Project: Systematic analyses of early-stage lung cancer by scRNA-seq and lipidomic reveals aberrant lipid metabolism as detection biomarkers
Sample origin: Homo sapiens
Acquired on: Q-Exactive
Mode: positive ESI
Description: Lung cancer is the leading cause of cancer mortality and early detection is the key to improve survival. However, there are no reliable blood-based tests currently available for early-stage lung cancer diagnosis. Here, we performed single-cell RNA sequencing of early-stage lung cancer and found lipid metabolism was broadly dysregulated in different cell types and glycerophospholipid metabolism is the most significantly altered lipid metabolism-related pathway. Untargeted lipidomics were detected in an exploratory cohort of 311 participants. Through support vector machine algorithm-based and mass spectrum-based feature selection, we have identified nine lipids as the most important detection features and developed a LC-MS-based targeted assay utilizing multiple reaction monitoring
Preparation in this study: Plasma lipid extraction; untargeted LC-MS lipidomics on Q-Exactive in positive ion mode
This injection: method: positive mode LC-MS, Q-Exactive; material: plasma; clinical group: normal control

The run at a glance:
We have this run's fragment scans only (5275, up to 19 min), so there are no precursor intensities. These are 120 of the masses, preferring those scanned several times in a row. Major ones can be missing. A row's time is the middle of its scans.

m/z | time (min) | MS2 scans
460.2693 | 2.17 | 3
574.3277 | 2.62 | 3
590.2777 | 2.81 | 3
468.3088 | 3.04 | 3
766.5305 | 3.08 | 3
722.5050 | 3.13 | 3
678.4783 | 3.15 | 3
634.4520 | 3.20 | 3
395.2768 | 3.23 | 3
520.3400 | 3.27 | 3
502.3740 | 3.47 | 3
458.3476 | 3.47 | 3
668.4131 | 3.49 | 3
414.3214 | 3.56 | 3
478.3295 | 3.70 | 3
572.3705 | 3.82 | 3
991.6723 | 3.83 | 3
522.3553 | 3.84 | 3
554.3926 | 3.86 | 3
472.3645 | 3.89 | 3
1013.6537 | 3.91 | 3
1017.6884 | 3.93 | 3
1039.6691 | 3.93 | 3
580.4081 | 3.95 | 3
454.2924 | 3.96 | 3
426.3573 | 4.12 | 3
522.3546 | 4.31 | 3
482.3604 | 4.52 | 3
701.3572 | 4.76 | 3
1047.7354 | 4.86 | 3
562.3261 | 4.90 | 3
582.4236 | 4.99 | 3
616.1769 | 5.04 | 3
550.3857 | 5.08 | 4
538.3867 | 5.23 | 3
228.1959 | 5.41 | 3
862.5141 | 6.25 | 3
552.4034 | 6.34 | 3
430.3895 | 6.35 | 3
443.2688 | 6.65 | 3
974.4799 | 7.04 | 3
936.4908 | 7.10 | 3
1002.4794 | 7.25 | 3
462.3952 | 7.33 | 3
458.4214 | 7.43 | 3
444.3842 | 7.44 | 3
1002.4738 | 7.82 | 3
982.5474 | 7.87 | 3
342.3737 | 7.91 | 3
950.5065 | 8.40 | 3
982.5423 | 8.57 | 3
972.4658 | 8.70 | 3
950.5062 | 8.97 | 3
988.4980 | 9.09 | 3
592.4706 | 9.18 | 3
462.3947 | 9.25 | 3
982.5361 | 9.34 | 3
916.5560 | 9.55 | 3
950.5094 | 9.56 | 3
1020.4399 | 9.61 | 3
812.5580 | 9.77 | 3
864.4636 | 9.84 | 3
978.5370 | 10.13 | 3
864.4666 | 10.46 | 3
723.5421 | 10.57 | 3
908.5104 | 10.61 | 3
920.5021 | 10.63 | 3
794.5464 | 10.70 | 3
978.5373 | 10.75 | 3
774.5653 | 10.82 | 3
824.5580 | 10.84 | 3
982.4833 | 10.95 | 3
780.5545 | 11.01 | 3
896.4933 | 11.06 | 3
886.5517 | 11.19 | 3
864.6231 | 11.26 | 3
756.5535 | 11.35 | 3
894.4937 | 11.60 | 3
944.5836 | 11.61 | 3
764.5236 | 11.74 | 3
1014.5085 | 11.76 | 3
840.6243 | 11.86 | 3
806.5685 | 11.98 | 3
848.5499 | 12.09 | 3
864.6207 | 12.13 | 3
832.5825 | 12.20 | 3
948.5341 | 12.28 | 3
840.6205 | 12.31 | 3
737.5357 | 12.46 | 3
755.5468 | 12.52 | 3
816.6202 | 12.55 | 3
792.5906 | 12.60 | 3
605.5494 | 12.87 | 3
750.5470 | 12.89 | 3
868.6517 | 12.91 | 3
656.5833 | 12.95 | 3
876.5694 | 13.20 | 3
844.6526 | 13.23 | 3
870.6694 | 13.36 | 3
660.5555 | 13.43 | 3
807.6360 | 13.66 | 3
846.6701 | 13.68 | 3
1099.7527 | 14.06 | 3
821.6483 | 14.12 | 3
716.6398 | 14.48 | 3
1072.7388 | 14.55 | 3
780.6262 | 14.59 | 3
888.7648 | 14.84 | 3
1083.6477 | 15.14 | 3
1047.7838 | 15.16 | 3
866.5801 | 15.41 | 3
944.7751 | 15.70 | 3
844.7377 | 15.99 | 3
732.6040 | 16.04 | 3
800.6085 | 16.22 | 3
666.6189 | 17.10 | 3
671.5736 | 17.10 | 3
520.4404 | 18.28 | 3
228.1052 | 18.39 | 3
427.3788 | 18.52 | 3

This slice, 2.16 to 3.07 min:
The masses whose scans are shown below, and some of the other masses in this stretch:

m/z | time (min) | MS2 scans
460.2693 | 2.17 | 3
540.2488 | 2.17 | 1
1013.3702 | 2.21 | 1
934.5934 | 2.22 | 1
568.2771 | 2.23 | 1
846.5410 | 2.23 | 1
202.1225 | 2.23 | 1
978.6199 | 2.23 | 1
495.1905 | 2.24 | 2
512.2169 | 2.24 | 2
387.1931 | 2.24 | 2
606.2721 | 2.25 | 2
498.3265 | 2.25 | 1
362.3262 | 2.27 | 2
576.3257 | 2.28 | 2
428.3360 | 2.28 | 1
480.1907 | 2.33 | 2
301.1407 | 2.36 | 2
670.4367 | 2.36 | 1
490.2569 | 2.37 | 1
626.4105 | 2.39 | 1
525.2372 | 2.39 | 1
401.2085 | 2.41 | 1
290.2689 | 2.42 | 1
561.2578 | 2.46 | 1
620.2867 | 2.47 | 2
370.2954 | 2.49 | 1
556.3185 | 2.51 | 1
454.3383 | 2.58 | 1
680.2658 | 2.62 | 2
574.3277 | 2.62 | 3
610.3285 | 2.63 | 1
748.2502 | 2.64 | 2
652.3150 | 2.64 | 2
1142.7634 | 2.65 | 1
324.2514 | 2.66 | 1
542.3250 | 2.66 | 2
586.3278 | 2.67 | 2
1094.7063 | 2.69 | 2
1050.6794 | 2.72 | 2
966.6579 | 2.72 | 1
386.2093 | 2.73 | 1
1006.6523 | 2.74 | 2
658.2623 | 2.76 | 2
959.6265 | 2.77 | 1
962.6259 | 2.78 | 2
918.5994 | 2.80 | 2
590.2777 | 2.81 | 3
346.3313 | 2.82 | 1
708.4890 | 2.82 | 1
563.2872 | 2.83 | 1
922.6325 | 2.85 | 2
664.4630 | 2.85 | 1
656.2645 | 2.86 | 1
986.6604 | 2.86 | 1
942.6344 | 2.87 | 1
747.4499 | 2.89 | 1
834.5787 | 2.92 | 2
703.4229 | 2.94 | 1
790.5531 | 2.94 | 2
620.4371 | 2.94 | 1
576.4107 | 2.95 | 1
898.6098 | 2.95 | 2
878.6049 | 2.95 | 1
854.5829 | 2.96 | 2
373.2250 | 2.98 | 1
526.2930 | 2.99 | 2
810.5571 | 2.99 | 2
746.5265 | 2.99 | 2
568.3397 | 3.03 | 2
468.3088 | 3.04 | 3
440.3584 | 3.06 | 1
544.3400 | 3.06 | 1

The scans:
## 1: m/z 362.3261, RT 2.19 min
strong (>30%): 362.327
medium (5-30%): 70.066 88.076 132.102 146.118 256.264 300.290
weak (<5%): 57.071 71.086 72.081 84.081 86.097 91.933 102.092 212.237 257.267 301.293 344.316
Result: [M+H]+ of C20H43NO4; a weak lead is CCCCCCCCCCCCN(CCOCCO)CCOCCO or something close to it. Likely class: Organonitrogen compounds.
Peak formulas, by exact mass:
362.327 = precursor
344.316 = C20H42NO3+
300.290 = C18H38NO2+
256.264 = C16H34NO+
146.118 = C7H16NO2+
132.102 = C6H14NO2+
102.092 = C5H12NO+
88.076 = C4H10NO+
86.097 = C5H12N+
71.086 = C5H11+
70.066 = C4H8N+
57.071 = C4H9+

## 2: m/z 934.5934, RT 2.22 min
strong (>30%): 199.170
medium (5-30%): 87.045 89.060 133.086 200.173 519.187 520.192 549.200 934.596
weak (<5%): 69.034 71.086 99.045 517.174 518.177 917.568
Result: Small ions: 89.060 C4H9O2+, 87.045 C4H7O2+.

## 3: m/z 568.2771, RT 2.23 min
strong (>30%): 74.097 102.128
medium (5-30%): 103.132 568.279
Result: Small ions: 102.128 C6H16N+, 74.097 C4H12N+.

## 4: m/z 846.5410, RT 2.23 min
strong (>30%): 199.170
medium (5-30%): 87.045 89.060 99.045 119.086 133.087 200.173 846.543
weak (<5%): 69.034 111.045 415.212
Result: Small ions: 119.086 C9H11+, 89.060 C4H9O2+, 87.045 C4H7O2+. Commonly read as 89.060 (polyethylene glycol unit), though other structures fit.

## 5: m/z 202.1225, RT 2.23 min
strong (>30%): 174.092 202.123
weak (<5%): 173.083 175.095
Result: Tentatively 6-ethoxy-2,4-dimethylquinoline, CCOc1ccc2nc(C)cc(C)c2c1 (C13H15NO, [M+H]+). Likely class: Quinolines and derivatives.
Peak formulas, by exact mass:
202.123 = precursor
174.092 = C11H12NO+
Possible structures for C13H15NO [M+H]+ (probability):
6-ethoxy-2,4-dimethylquinoline, CCOc1ccc2nc(C)cc(C)c2c1, p=0.67
other, p=0.33

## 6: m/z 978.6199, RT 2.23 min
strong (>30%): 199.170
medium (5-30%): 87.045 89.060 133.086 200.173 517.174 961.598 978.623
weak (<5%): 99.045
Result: Small ions: 89.060 C4H9O2+, 87.045 C4H7O2+. Commonly read as 89.060 (polyethylene glycol unit), though other structures fit.

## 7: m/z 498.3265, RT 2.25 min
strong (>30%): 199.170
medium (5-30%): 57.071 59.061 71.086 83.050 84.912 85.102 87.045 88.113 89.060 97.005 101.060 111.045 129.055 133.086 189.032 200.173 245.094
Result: Small ions: 89.060 C4H9O2+, 88.113 C5H14N+, 87.045 C4H7O2+, 85.102 C6H13+, 71.086 C5H11+, 59.061 C2H7N2+, 57.071 C4H9+. Commonly read as 89.060 (polyethylene glycol unit), though other structures fit.

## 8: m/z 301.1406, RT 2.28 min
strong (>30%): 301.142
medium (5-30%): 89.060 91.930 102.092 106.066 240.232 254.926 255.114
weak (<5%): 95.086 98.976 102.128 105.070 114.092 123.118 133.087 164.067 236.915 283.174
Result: Small ions: 123.118 C9H15+, 106.066 C7H8N+, 105.070 C8H9+, 102.128 C6H16N+, 95.086 C7H11+, 89.060 C4H9O2+. Commonly read as 89.060 (polyethylene glycol unit), though other structures fit.

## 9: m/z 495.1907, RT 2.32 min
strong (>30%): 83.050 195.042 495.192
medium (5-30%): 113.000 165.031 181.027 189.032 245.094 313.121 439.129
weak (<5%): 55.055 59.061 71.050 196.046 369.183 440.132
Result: Precursor loses C4H8 to 439.129. Tentative formulas, best first: C21H37O9P2+ 0.45.

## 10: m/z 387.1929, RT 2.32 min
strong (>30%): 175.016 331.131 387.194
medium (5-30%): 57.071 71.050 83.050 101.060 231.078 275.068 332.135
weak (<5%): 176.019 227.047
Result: Tentative composition C21H27N2O5+.
Peak formulas, by exact mass:
387.194 = precursor
331.131 = C17H19N2O5+
275.068 = C13H11N2O5+
231.078 = C12H11N2O3+
227.047 = C12H7N2O3+
101.060 = C5H9O2+
83.050 = C5H7O+
71.050 = C4H7O+
57.071 = C4H9+

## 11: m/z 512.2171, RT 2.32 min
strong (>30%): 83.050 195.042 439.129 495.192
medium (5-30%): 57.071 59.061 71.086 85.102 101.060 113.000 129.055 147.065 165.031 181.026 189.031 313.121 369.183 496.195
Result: Precursor loses NH3 to 495.192. Small ions: 85.102 C6H13+, 71.086 C5H11+, 59.061 C2H7N2+, 57.071 C4H9+. Tentative formulas, best first: C30H30N3O5+ 0.43.

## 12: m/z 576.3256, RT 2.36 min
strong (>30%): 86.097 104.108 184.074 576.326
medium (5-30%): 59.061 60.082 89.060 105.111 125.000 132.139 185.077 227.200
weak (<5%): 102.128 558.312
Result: A weak lead: LPC 20:4;O2, C28H50NO9P, [M+H]+. This scan alone may not settle the call.
Peak formulas, by exact mass:
576.326 = precursor
227.200 = C14H27O2+
184.074 = C5H15NO4P+
132.139 = C7H18NO+
125.000 = C2H6O4P+
104.108 = C5H14NO+
102.128 = C6H16N+
89.060 = C4H9O2+
86.097 = C5H12N+
60.082 = C3H10N+

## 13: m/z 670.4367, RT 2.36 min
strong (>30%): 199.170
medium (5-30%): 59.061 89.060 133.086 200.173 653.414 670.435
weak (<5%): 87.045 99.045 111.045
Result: C32H64NO13+; most likely C32H60O13 as [M+NH4]+. No structure assigned. Likely class: Furofurans.
Peak formulas, by exact mass:
670.435 = precursor
653.414 = C32H61O13+
199.170 = C12H23O2+
133.086 = C6H13O3+
99.045 = C5H7O2+
89.060 = C4H9O2+
87.045 = C4H7O2+
Possible structures for C32H60O13 [M+NH4]+ (probability):
CCCCCCCCCC(=O)OCCOCCOCCOCCOCCOCCOCCOCCOC(=O)CCCCC(=O)O, p=0.08
CCCCCCCCCC(=O)OCCOCCOCCOCCOCCOCCOCCOCCOC1COC2C(O)COC12 (in silico), p=0.05
other, p=0.87

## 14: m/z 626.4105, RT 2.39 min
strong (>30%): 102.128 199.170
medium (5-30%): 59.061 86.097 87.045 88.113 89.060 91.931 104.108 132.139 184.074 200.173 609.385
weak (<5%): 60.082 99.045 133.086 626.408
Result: Small ions: 132.139 C7H18NO+, 104.108 C5H14NO+, 102.128 C6H16N+, 89.060 C4H9O2+, 88.113 C5H14N+, 87.045 C4H7O2+, 86.097 C5H12N+, 59.061 C2H7N2+. Tentative formulas, best first: C31H56N5O8+ 0.09.

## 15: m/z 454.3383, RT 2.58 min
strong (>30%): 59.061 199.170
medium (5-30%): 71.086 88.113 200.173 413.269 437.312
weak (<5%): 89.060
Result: Tentative formulas, best first: C23H44N5O4+ 0.81. Top candidate: [M+H]+ of C23H43N5O4. If C23H44N5O4+: peaks explained: 437.312 C23H41N4O4+, 199.170 C12H23O2+, 88.113 C5H14N+, 71.086 C5H11+, 59.061 C2H7N2+.

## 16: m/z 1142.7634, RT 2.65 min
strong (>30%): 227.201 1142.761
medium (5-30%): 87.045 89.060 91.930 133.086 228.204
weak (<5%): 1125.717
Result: Small ions: 89.060 C4H9O2+, 87.045 C4H7O2+. Commonly read as 89.060 (polyethylene glycol unit), though other structures fit.

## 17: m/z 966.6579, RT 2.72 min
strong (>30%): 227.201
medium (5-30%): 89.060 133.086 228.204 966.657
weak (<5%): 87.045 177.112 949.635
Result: C46H96NO19+; most likely C46H92O19 as [M+NH4]+. No structure assigned.
Peak formulas, by exact mass:
966.657 = precursor
227.201 = C14H27O2+
133.086 = C6H13O3+
89.060 = C4H9O2+
87.045 = C4H7O2+
Possible structures for C46H92O19 [M+NH4]+ (probability):
CCCCCCCCCCCC(=O)OCCOCCOCCOCCOCCOCCOCCOCCOCCOCCOCCOCCOCCOCCOCCOCCOCCO (in silico), p=0.19
other, p=0.81

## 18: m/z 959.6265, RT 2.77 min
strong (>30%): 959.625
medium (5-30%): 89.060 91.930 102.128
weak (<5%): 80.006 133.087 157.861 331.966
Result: Small ions: 102.128 C6H16N+, 89.060 C4H9O2+. Commonly read as 89.060 (polyethylene glycol unit), though other structures fit.

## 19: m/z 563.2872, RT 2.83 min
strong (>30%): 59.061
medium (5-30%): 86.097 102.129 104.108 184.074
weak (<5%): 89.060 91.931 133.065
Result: Small ions: 104.108 C5H14NO+, 102.129 C6H16N+, 86.097 C5H12N+, 59.061 C2H7N2+. Commonly read as 104.108 (choline), though other structures fit.

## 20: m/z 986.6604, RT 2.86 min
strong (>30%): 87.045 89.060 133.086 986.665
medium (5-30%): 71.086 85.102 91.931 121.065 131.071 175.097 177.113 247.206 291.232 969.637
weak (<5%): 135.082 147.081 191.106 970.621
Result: [M+NH4]+ of C49H92O18; a weak lead is CCCCCCCCCc1ccc(OCCOCCOCCOCCOCCOCCOCCOCCOCCOCCOCCOCCOCCOCCOCCOCCOCCO)cc1 or something close to it. Likely class: Phenol ethers.
Peak formulas, by exact mass:
986.665 = precursor
969.637 = C49H93O18+
291.232 = C19H31O2+
247.206 = C17H27O+
177.113 = C8H17O4+
175.097 = C8H15O4+
147.081 = C10H11O+
133.086 = C6H13O3+
131.071 = C6H11O3+
121.065 = C8H9O+
89.060 = C4H9O2+
87.045 = C4H7O2+
85.102 = C6H13+
71.086 = C5H11+
Possible structures for C49H92O18 [M+NH4]+ (probability):
CCCCCCCCCc1ccc(OCCOCCOCCOCCOCCOCCOCCOCCOCCOCCOCCOCCOCCOCCOCCOCCOCCO)cc1, p=0.37
CCCCCCC(C)(C)c1ccc(OCCOCCOCCOCCOCCOCCOCCOCCOCCOCCOCCOCCOCCOCCOCCOCCOCCO)cc1, p=0.08
CCCCCC(C)(CC)c1ccc(OCCOCCOCCOCCOCCOCCOCCOCCOCCOCCOCCOCCOCCOCCOCCOCCOCCO)cc1, p=0.07
other, p=0.48

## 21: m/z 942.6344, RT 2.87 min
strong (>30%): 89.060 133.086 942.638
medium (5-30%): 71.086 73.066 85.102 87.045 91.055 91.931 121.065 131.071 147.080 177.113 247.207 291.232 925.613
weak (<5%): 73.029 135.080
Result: [M+NH4]+ of C47H88O17; a weak lead is CCCCCCCCCc1ccc(OCCOCCOCCOCCOCCOCCOCCOCCOCCOCCOCCOCCOCCOCCOCCOCCO)cc1 or something close to it. Likely class: Phenol ethers.
Peak formulas, by exact mass:
942.638 = precursor
925.613 = C47H89O17+
291.232 = C19H31O2+
247.207 = C17H27O+
177.113 = C8H17O4+
147.080 = C10H11O+
133.086 = C6H13O3+
131.071 = C6H11O3+
121.065 = C8H9O+
91.055 = C7H7+
89.060 = C4H9O2+
87.045 = C4H7O2+
85.102 = C6H13+
73.066 = C4H9O+
71.086 = C5H11+
Possible structures for C47H88O17 [M+NH4]+ (probability):
CCCCCCCCCc1ccc(OCCOCCOCCOCCOCCOCCOCCOCCOCCOCCOCCOCCOCCOCCOCCOCCO)cc1, p=0.37
CCCCCCC(C)(C)c1ccc(OCCOCCOCCOCCOCCOCCOCCOCCOCCOCCOCCOCCOCCOCCOCCOCCO)cc1, p=0.07
CCCCCC(C)(CC)c1ccc(OCCOCCOCCOCCOCCOCCOCCOCCOCCOCCOCCOCCOCCOCCOCCOCCO)cc1, p=0.06
CCCC(C)(CC(C)C)c1ccc(OCCOCCOCCOCCOCCOCCOCCOCCOCCOCCOCCOCCOCCOCCOCCOCCO)cc1, p=0.06
other, p=0.44

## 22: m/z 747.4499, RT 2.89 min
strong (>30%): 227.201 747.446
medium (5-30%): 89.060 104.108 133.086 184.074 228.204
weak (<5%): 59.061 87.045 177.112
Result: C36H68NaO14+; most likely C36H68O14 as [M+Na]+. No structure assigned. This ion alone may not settle the call.
Peak formulas, by exact mass:
747.446 = precursor
227.201 = C14H27O2+
133.086 = C6H13O3+
89.060 = C4H9O2+

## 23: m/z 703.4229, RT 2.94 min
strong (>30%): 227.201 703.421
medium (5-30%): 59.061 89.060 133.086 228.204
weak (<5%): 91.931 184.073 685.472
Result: Small ions: 89.060 C4H9O2+, 59.061 C2H7N2+. Commonly read as 89.060 (polyethylene glycol unit), though other structures fit.

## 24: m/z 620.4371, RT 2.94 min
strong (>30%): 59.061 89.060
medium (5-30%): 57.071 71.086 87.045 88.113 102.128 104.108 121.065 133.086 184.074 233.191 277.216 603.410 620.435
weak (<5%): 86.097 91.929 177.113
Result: Ion formula C32H62NO10+; adduct and structure open. Much of the strong signal is not assigned to this ion.

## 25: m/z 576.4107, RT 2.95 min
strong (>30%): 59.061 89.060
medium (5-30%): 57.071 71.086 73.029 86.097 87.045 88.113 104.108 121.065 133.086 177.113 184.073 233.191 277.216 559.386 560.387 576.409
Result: Ion formula C30H58NO9+; adduct and structure open.
Peak formulas, by exact mass:
576.409 = precursor
559.386 = C30H55O9+
277.216 = C18H29O2+
233.191 = C16H25O+
177.113 = C8H17O4+
133.086 = C6H13O3+
121.065 = C8H9O+
89.060 = C4H9O2+
87.045 = C4H7O2+
73.029 = C3H5O2+
71.086 = C5H11+
57.071 = C4H9+

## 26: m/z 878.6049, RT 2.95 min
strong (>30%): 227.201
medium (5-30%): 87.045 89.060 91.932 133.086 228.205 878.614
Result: [M+NH4]+ of C42H84O17; probably CCCCCCCCCCCC(=O)OCCOCCOCCOCCOCCOCCOCCOCCOCCOCCOCCOCCOCCOCCOCCO or a near isomer. Likely class: Fatty Acyls.
Peak formulas, by exact mass:
878.614 = precursor
227.201 = C14H27O2+
133.086 = C6H13O3+
89.060 = C4H9O2+
87.045 = C4H7O2+

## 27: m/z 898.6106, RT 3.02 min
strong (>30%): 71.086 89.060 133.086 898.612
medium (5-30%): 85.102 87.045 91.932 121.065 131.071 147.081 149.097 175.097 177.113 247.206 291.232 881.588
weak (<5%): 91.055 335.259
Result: [M+NH4]+ of C45H84O16; a weak lead is CCCCCCCCCc1ccc(OCCOCCOCCOCCOCCOCCOCCOCCOCCOCCOCCOCCOCCOCCOCCO)cc1 or something close to it.
Peak formulas, by exact mass:
898.612 = precursor
881.588 = C45H85O16+
335.259 = C21H35O3+
291.232 = C19H31O2+
247.206 = C17H27O+
177.113 = C8H17O4+
175.097 = C8H15O4+
149.097 = C10H13O+
147.081 = C10H11O+
133.086 = C6H13O3+
131.071 = C6H11O3+
121.065 = C8H9O+
91.055 = C7H7+
89.060 = C4H9O2+
87.045 = C4H7O2+
85.102 = C6H13+
71.086 = C5H11+
Possible structures for C45H84O16 [M+NH4]+ (probability):
CCCCCCCCCc1ccc(OCCOCCOCCOCCOCCOCCOCCOCCOCCOCCOCCOCCOCCOCCOCCO)cc1, p=0.39
CCC(C)CCC(CC)c1ccc(OCCOCCOCCOCCOCCOCCOCCOCCOCCOCCOCCOCCOCCOCCOCCO)cc1, p=0.04
other, p=0.57

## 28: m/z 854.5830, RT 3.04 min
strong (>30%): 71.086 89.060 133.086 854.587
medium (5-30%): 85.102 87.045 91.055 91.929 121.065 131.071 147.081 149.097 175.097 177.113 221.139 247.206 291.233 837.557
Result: [M+NH4]+ of C43H80O15; a weak lead is CCCCCCCCCc1ccc(OCCOCCOCCOCCOCCOCCOCCOCCOCCOCCOCCOCCOCCOCCO)cc1 or something close to it.
Peak formulas, by exact mass:
854.587 = precursor
837.557 = C43H81O15+
291.233 = C19H31O2+
247.206 = C17H27O+
221.139 = C10H21O5+
177.113 = C8H17O4+
175.097 = C8H15O4+
149.097 = C10H13O+
147.081 = C10H11O+
133.086 = C6H13O3+
131.071 = C6H11O3+
121.065 = C8H9O+
91.055 = C7H7+
89.060 = C4H9O2+
87.045 = C4H7O2+
85.102 = C6H13+
71.086 = C5H11+
Possible structures for C43H80O15 [M+NH4]+ (probability):
CCCCCCCCCc1ccc(OCCOCCOCCOCCOCCOCCOCCOCCOCCOCCOCCOCCOCCOCCO)cc1, p=0.33
CCC(C)CCC(CC)c1ccc(OCCOCCOCCOCCOCCOCCOCCOCCOCCOCCOCCOCCOCCOCCO)cc1, p=0.06
CCCCCCC(C)(C)c1ccc(OCCOCCOCCOCCOCCOCCOCCOCCOCCOCCOCCOCCOCCOCCO)cc1, p=0.04
other, p=0.57

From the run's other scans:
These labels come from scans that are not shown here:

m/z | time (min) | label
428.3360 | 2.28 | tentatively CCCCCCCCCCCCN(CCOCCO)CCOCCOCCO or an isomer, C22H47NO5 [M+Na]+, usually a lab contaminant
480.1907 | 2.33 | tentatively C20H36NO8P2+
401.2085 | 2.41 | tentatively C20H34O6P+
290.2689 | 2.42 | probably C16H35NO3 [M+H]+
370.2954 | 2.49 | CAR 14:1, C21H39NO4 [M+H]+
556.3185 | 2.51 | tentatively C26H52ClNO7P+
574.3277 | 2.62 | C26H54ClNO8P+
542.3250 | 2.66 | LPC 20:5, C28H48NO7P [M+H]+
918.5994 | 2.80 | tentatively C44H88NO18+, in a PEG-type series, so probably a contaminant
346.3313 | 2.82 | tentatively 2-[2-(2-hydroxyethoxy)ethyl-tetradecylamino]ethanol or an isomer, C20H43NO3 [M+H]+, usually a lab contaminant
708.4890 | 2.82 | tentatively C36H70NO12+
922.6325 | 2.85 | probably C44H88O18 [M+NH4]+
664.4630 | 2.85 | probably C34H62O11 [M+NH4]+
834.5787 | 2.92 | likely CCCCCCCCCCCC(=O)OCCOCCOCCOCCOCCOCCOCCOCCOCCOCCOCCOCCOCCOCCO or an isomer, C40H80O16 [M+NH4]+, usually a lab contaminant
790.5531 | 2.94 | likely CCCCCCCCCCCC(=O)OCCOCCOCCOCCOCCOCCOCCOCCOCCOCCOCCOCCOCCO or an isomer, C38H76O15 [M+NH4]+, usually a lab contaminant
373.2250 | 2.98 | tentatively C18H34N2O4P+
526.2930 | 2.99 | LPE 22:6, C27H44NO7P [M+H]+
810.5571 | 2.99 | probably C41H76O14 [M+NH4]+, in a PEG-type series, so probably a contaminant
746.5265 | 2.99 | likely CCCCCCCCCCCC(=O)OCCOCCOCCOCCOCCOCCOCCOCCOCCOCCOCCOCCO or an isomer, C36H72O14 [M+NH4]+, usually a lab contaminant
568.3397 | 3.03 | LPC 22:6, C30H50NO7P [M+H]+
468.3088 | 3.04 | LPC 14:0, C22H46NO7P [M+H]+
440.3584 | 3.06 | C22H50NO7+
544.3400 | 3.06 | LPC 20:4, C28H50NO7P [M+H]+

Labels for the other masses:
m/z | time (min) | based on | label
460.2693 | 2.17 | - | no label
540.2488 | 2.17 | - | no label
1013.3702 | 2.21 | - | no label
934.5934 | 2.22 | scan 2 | no label
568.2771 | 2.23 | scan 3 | no label
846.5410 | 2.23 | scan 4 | no label
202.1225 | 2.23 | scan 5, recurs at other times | tentatively 6-ethoxy-2,4-dimethylquinoline, C13H15NO [M+H]+ (perhaps background, or a peak's tail)
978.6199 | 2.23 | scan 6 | no label
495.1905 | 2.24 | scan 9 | no label
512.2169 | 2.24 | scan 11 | no label
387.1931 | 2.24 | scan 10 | tentatively C21H27N2O5+
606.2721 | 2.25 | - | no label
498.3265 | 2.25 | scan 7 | no label
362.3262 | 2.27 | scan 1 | tentatively CCCCCCCCCCCCN(CCOCCO)CCOCCO or an isomer, C20H43NO4 [M+H]+, usually a lab contaminant
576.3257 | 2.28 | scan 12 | tentatively LPC 20:4;O2, C28H50NO9P [M+H]+
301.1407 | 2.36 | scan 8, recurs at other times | no label (perhaps background, or a peak's tail)
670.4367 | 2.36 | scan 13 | probably C32H60O13 [M+NH4]+
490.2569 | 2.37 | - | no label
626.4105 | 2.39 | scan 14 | no label
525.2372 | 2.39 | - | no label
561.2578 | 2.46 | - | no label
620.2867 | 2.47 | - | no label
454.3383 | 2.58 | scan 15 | no label
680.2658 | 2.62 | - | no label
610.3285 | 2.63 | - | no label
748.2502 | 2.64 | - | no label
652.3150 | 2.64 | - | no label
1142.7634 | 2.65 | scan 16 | no label
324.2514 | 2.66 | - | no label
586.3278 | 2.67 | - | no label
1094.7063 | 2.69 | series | likely a PEG-type polymer or detergent, in a series 44.026 Da apart in neutral mass
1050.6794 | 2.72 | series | likely a PEG-type polymer or detergent, in a series 44.026 Da apart in neutral mass
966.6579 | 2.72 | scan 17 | probably C46H92O19 [M+NH4]+
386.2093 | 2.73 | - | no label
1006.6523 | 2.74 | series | likely a PEG-type polymer or detergent, in a series 44.026 Da apart in neutral mass
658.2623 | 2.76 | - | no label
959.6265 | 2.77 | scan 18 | no label
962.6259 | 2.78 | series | likely a PEG-type polymer or detergent, in a series 44.026 Da apart in neutral mass
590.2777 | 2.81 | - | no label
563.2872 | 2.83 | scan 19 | no label
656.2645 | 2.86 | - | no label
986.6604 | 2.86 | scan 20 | tentatively CCCCCCCCCc1ccc(OCCOCCOCCOCCOCCOCCOCCOCCOCCOCCOCCOCCOCCOCCOCCOCCOCCO)cc1 or an isomer, C49H92O18 [M+NH4]+, usually a lab contaminant
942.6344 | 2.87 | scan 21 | tentatively CCCCCCCCCc1ccc(OCCOCCOCCOCCOCCOCCOCCOCCOCCOCCOCCOCCOCCOCCOCCOCCO)cc1 or an isomer, C47H88O17 [M+NH4]+, usually a lab contaminant
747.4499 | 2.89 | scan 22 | probably C36H68O14 [M+Na]+
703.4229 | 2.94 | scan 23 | no label
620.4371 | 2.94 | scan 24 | probably C32H62NO10+ (the spectrum may be mixed)
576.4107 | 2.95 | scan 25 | C30H58NO9+
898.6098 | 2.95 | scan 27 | tentatively CCCCCCCCCc1ccc(OCCOCCOCCOCCOCCOCCOCCOCCOCCOCCOCCOCCOCCOCCOCCO)cc1 or an isomer, C45H84O16 [M+NH4]+, usually a lab contaminant
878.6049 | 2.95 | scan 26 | likely CCCCCCCCCCCC(=O)OCCOCCOCCOCCOCCOCCOCCOCCOCCOCCOCCOCCOCCOCCOCCO or an isomer, C42H84O17 [M+NH4]+, usually a lab contaminant
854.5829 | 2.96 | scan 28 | tentatively CCCCCCCCCc1ccc(OCCOCCOCCOCCOCCOCCOCCOCCOCCOCCOCCOCCOCCOCCO)cc1 or an isomer, C43H80O15 [M+NH4]+, usually a lab contaminant